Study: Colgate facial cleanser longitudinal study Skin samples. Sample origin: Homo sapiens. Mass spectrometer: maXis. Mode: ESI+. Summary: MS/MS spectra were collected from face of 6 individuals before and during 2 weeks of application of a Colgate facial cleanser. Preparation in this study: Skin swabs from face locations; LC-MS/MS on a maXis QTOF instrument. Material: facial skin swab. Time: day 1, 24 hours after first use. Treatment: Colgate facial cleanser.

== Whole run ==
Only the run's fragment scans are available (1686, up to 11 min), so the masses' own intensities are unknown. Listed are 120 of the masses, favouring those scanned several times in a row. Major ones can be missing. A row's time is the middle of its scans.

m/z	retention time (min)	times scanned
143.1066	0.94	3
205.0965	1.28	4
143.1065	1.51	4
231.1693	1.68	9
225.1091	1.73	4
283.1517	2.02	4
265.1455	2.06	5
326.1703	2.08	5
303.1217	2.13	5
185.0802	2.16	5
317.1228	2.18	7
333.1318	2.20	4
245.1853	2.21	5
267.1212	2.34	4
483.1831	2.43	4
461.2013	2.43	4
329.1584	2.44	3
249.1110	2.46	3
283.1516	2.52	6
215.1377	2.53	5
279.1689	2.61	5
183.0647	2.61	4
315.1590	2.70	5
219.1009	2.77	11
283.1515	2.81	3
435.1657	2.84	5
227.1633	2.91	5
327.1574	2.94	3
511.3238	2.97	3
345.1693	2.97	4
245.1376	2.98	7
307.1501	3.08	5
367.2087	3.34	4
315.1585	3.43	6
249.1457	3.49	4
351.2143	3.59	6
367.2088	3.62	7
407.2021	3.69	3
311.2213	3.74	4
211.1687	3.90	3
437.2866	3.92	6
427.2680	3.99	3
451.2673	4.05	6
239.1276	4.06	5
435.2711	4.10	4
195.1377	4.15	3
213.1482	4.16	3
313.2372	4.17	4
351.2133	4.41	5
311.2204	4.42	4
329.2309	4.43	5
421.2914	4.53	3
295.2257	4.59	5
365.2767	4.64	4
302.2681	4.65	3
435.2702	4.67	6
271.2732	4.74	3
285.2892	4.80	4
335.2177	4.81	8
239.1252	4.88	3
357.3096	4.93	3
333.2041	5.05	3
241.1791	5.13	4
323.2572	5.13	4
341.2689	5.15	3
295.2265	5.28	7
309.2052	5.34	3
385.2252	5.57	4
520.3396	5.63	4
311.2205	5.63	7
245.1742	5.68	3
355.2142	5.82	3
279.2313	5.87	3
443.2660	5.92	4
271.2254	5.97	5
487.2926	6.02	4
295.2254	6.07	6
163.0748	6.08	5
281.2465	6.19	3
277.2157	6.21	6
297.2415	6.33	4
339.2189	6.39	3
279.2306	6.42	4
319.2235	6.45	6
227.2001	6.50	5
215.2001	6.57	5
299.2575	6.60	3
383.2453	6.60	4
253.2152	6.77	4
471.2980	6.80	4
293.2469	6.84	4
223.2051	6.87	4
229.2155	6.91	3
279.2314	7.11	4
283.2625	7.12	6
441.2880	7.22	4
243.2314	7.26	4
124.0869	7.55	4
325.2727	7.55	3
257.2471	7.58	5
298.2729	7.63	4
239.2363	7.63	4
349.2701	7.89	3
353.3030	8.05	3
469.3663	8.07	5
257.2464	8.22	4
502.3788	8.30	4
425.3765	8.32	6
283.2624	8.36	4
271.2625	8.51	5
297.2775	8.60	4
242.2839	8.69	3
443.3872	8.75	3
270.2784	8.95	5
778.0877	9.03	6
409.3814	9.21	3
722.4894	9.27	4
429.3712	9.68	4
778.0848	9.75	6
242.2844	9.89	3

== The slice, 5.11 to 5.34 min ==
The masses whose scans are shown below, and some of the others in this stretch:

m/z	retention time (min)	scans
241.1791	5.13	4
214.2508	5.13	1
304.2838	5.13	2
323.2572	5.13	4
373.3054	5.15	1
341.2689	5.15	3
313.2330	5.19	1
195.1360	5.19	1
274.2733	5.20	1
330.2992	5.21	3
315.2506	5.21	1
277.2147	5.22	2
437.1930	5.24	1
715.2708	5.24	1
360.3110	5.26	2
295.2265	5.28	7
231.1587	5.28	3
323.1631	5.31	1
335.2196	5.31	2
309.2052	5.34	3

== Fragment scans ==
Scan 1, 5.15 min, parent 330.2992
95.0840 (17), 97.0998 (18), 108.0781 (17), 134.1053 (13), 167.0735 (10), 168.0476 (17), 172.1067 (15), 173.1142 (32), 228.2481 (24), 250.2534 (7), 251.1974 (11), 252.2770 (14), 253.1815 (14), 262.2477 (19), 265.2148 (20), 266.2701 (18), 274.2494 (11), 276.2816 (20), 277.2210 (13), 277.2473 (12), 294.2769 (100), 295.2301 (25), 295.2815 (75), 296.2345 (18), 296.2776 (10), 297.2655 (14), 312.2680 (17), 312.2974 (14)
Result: Tentative composition C19H40NO3+. Some main peaks are unassigned, so the spectrum may be mixed.

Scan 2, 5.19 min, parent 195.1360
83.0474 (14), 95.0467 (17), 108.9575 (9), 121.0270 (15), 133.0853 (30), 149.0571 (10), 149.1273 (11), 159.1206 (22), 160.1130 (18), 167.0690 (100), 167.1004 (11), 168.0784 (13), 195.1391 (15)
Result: Tentative composition C12H19O2+. May be an in-source fragment. Some main peaks are unassigned, so the spectrum may be mixed.

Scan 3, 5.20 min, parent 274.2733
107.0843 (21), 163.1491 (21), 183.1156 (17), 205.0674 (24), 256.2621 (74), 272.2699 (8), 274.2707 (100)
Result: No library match. No formula scored well. Precursor loses H2O to 256.2621.

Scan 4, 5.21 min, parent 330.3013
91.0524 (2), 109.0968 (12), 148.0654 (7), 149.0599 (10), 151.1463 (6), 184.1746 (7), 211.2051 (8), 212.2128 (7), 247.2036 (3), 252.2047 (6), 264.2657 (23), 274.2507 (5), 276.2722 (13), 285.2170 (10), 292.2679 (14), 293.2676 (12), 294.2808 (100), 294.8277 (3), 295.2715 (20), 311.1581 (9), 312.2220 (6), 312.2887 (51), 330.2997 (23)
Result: Tentative composition C19H40NO3+.
Candidates for C19H39NO3 [M+H]+, with the chance of each:
Penaresidin A, CCC(C)C(O)CCCCCCCCCCC1NC(CO)C1O (0.14)
Penaresidin B, CC(C)CC(O)CCCCCCCCCCC1NC(CO)C1O (0.06)
CCC(C)CC(O)CCCCCCCCCC1NC(CO)C1O (0.05)
CC(C)CCC(O)CCCCCCCCCC1NC(CO)C1O (0.05)
CCCCCCCCCCCCCCC(O)CC(=O)NCCO (in silico) (0.03)
something else (0.67)
Peaks:
211.2051 C14H27O+
294.2808 C19H36NO+ (2 H2O lost)
312.2887 C19H38NO2+ (H2O lost)
330.2997 C19H40NO3+ (precursor)

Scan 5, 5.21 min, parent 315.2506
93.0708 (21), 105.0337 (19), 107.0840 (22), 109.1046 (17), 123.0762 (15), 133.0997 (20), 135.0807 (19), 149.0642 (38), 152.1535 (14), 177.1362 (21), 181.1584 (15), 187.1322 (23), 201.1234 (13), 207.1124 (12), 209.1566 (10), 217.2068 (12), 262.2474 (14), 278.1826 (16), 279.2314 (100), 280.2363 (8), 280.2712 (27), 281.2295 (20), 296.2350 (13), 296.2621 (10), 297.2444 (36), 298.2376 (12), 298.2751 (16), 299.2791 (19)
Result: Tentative composition C18H35O4+. This scan alone may not settle the call.

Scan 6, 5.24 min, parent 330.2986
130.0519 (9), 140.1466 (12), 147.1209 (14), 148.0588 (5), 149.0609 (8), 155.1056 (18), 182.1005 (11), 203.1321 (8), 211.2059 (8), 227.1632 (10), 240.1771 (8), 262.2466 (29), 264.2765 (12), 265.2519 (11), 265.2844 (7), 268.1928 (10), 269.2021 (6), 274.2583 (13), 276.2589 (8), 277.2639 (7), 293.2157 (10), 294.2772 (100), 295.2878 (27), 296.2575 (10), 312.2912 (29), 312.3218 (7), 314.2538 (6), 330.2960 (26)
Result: C19H40NO3+; most likely C19H39NO3 as [M+H]+. No structure assigned.
Candidates for C19H39NO3 [M+H]+, with the chance of each:
Penaresidin A, CCC(C)C(O)CCCCCCCCCCC1NC(CO)C1O (0.14)
Penaresidin B, CC(C)CC(O)CCCCCCCCCCC1NC(CO)C1O (0.08)
3,4-dihydroxy-N-pentadecylbutanamide, CCCCCCCCCCCCCCCNC(=O)CC(O)CO (0.04)
something else (0.74)
Peaks:
155.1056 C9H15O2+
211.2059 C14H27O+
265.2519 C18H33O+
294.2772 C19H36NO+ (2 H2O lost)
296.2575 C18H34NO2+
312.2912 C19H38NO2+ (H2O lost)
330.2960 C19H40NO3+ (precursor)

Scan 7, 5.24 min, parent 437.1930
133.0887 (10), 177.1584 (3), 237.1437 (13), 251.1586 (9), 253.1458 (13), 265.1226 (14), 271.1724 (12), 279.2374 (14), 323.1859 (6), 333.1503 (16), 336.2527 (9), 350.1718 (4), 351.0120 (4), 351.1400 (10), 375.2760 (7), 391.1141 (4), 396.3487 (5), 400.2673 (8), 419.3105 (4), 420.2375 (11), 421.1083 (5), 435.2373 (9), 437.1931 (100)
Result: Tentative composition C24H30NaO6+. This scan alone may not settle the call.

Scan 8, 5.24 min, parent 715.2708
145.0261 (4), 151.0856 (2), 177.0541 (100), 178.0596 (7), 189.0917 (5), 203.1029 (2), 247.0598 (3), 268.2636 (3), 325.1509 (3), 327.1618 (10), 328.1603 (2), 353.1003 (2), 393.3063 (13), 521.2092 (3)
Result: [M+H]+ of C40H42O12, probably COc1cc(C=CC(=O)OCC(Cc2ccc(O)c(OC)c2)C(COC(=O)C=Cc2ccc(O)c(OC)c2)Cc2ccc(O)c(OC)c2)ccc1O. Likely class: Dibenzylbutane lignans.
Candidates for C40H42O12 [M+H]+, with the chance of each:
COc1cc(C=CC(=O)OCC(Cc2ccc(O)c(OC)c2)C(COC(=O)C=Cc2ccc(O)c(OC)c2)Cc2ccc(O)c(OC)c2)ccc1O (0.70)
COc1ccc(C=CC(=O)OCC(Cc2ccc(O)c(OC)c2)C(COC(=O)C=Cc2ccc(O)c(OC)c2)Cc2ccc(O)c(OC)c2)cc1O (0.04)
something else (0.26)
Peaks:
177.0541 C10H9O3+ feruloyl acylium
189.0917 C12H13O2+
327.1618 C13H27O9+

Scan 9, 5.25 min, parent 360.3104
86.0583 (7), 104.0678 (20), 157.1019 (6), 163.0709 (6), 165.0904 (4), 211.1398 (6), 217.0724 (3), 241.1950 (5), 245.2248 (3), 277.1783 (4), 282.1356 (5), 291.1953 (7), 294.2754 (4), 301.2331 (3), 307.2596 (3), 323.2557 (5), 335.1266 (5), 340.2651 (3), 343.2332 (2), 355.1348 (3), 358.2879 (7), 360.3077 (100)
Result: Tentative composition C20H42NO4+. This scan alone may not settle the call.

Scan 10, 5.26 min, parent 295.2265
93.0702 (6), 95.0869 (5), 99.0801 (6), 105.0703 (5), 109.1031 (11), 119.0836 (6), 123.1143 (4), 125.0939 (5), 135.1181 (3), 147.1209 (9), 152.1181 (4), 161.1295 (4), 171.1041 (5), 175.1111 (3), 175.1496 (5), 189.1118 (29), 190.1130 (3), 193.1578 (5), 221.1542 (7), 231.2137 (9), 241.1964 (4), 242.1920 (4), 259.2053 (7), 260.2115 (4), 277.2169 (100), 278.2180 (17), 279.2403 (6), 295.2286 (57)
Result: C18H31O3+; most likely C18H30O3 as [M+H]+. No structure assigned.
Peaks:
93.0702 C7H9+
99.0801 C6H11O+
105.0703 C8H9+
193.1578 C13H21O+
221.1542 C14H21O2+ (C4H10O lost)
259.2053 C18H27O+ (2 H2O lost)
277.2169 C18H29O2+ (H2O lost)
295.2286 C18H31O3+ (precursor)

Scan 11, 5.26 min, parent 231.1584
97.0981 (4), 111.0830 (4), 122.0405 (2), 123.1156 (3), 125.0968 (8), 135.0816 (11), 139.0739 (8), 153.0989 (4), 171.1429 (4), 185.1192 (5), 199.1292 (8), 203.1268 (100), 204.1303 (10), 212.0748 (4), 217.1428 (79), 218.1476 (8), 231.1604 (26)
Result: Tentative composition C12H23O4+. This scan alone may not settle the call.
Candidates for C12H22O4 [M+H]+, with the chance of each:
9-O-ethyl 1-O-methyl nonanedioate, CCOC(=O)CCCCCCCC(=O)OC (0.13)
ethyl 5-acetyloxyoctanoate, CCCC(CCCC(=O)OCC)OC(C)=O (0.04)
something else (0.83)
Peaks:
125.0968 C8H13O+
203.1268 C10H19O4+ (C2H4 lost)
217.1428 C11H21O4+ (CH2 lost)
231.1604 C12H23O4+ (precursor)

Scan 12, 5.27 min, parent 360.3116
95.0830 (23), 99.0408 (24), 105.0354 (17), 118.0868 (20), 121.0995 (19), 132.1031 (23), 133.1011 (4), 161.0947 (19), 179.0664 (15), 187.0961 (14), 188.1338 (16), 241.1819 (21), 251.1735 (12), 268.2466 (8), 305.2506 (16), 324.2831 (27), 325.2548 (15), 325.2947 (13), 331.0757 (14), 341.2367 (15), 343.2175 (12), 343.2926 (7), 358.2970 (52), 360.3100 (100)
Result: Tentative composition C20H42NO4+. This scan alone may not settle the call.

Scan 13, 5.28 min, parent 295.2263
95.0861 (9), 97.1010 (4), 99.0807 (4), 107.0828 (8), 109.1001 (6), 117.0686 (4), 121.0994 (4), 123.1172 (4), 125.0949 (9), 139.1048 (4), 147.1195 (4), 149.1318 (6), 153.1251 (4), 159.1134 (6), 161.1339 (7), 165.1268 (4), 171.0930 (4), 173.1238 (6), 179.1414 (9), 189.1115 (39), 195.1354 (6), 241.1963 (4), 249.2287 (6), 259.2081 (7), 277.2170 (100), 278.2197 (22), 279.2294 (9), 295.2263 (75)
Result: The ion is C18H31O3+.
Peaks:
95.0861 C7H11+
109.1001 C8H13+
125.0949 C8H13O+
149.1318 C11H17+
179.1414 C12H19O+
241.1963 C18H25+ (3 H2O lost)
277.2170 C18H29O2+ (H2O lost)
295.2263 C18H31O3+ (precursor)

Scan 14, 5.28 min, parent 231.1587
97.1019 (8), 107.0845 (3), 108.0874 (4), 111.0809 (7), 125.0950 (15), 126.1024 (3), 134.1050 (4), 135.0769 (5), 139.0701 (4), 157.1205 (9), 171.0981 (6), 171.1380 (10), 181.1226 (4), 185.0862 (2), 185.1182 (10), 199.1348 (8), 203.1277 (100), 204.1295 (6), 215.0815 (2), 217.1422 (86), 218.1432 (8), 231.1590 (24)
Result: Tentatively 9-O-ethyl 1-O-methyl nonanedioate, CCOC(=O)CCCCCCCC(=O)OC (C12H22O4, [M+H]+).
Candidates for C12H22O4 [M+H]+, with the chance of each:
9-O-ethyl 1-O-methyl nonanedioate, CCOC(=O)CCCCCCCC(=O)OC (0.63)
something else (0.37)
Peaks:
97.1019 C7H13+
111.0809 C7H11O+
125.0950 C8H13O+
171.1380 C10H19O2+ (C2H4O2 lost)
181.1226 C11H17O2+
185.1182 C10H17O3+ (C2H6O lost)
203.1277 C10H19O4+ (C2H4 lost)
217.1422 C11H21O4+ (CH2 lost)
231.1590 C12H23O4+ (precursor)

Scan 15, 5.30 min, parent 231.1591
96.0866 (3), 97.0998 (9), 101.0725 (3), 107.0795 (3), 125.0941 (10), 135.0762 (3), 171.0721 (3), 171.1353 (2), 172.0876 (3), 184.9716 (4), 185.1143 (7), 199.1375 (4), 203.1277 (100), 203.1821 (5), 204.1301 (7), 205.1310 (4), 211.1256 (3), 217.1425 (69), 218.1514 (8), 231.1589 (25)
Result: Tentative composition C12H23O4+. This scan alone may not settle the call.
Candidates for C12H22O4 [M+H]+, with the chance of each:
9-O-ethyl 1-O-methyl nonanedioate, CCOC(=O)CCCCCCCC(=O)OC (0.13)
ethyl 5-acetyloxyoctanoate, CCCC(CCCC(=O)OCC)OC(C)=O (0.04)
something else (0.83)
Peaks:
97.0998 C7H13+
203.1277 C10H19O4+ (C2H4 lost)
217.1425 C11H21O4+ (CH2 lost)
231.1589 C12H23O4+ (precursor)

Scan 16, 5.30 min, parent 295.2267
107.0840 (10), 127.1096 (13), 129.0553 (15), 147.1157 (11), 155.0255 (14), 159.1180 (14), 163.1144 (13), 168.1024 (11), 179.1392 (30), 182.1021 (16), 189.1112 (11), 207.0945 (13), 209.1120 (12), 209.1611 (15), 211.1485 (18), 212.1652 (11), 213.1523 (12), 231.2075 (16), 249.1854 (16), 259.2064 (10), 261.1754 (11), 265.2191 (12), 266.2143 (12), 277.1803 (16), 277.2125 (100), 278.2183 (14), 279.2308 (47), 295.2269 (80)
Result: Tentative composition C18H31O3+.

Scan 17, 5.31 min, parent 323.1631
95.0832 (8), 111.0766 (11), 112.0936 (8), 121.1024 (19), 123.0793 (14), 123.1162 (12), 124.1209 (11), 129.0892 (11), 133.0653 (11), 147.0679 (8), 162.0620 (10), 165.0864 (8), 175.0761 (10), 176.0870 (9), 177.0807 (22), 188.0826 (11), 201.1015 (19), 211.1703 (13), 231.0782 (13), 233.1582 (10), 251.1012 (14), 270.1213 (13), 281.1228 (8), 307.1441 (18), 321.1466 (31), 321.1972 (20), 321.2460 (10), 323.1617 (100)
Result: Tentative composition C19H24NaO3+. Another ion of the same compound would help confirm this.

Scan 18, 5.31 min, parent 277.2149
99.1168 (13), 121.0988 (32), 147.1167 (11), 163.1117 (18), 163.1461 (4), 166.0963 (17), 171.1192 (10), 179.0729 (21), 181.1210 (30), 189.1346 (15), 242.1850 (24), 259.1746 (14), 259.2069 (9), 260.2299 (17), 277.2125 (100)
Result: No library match. No formula scored well. Fragments with one fitting formula: 147.1167 C11H15+, 99.1168 C7H15+.

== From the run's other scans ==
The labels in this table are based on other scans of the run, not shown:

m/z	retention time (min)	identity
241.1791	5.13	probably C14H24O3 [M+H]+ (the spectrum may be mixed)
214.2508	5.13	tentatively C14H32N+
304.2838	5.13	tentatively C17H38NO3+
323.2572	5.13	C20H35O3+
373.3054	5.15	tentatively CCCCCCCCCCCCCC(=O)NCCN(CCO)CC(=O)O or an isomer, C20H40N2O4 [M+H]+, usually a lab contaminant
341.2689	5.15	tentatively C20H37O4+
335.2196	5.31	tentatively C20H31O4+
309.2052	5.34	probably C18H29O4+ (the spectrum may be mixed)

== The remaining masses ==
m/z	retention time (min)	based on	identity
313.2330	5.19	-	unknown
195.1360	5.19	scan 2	tentatively C12H19O2+ (the spectrum may be mixed)
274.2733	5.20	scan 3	unknown
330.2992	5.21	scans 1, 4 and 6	probably C19H39NO3 [M+H]+
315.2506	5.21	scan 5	tentatively C18H35O4+
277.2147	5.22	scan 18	unknown
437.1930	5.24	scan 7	tentatively C24H30NaO6+
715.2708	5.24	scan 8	likely COc1cc(C=CC(=O)OCC(Cc2ccc(O)c(OC)c2)C(COC(=O)C=Cc2ccc(O)c(OC)c2)Cc2ccc(O)c(OC)c2)ccc1O, C40H42O12 [M+H]+
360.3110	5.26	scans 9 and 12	tentatively C20H42NO4+
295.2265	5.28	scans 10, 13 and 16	probably C18H30O3 [M+H]+
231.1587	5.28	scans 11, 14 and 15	tentatively 9-O-ethyl 1-O-methyl nonanedioate, C12H22O4 [M+H]+
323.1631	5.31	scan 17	tentatively C19H24NaO3+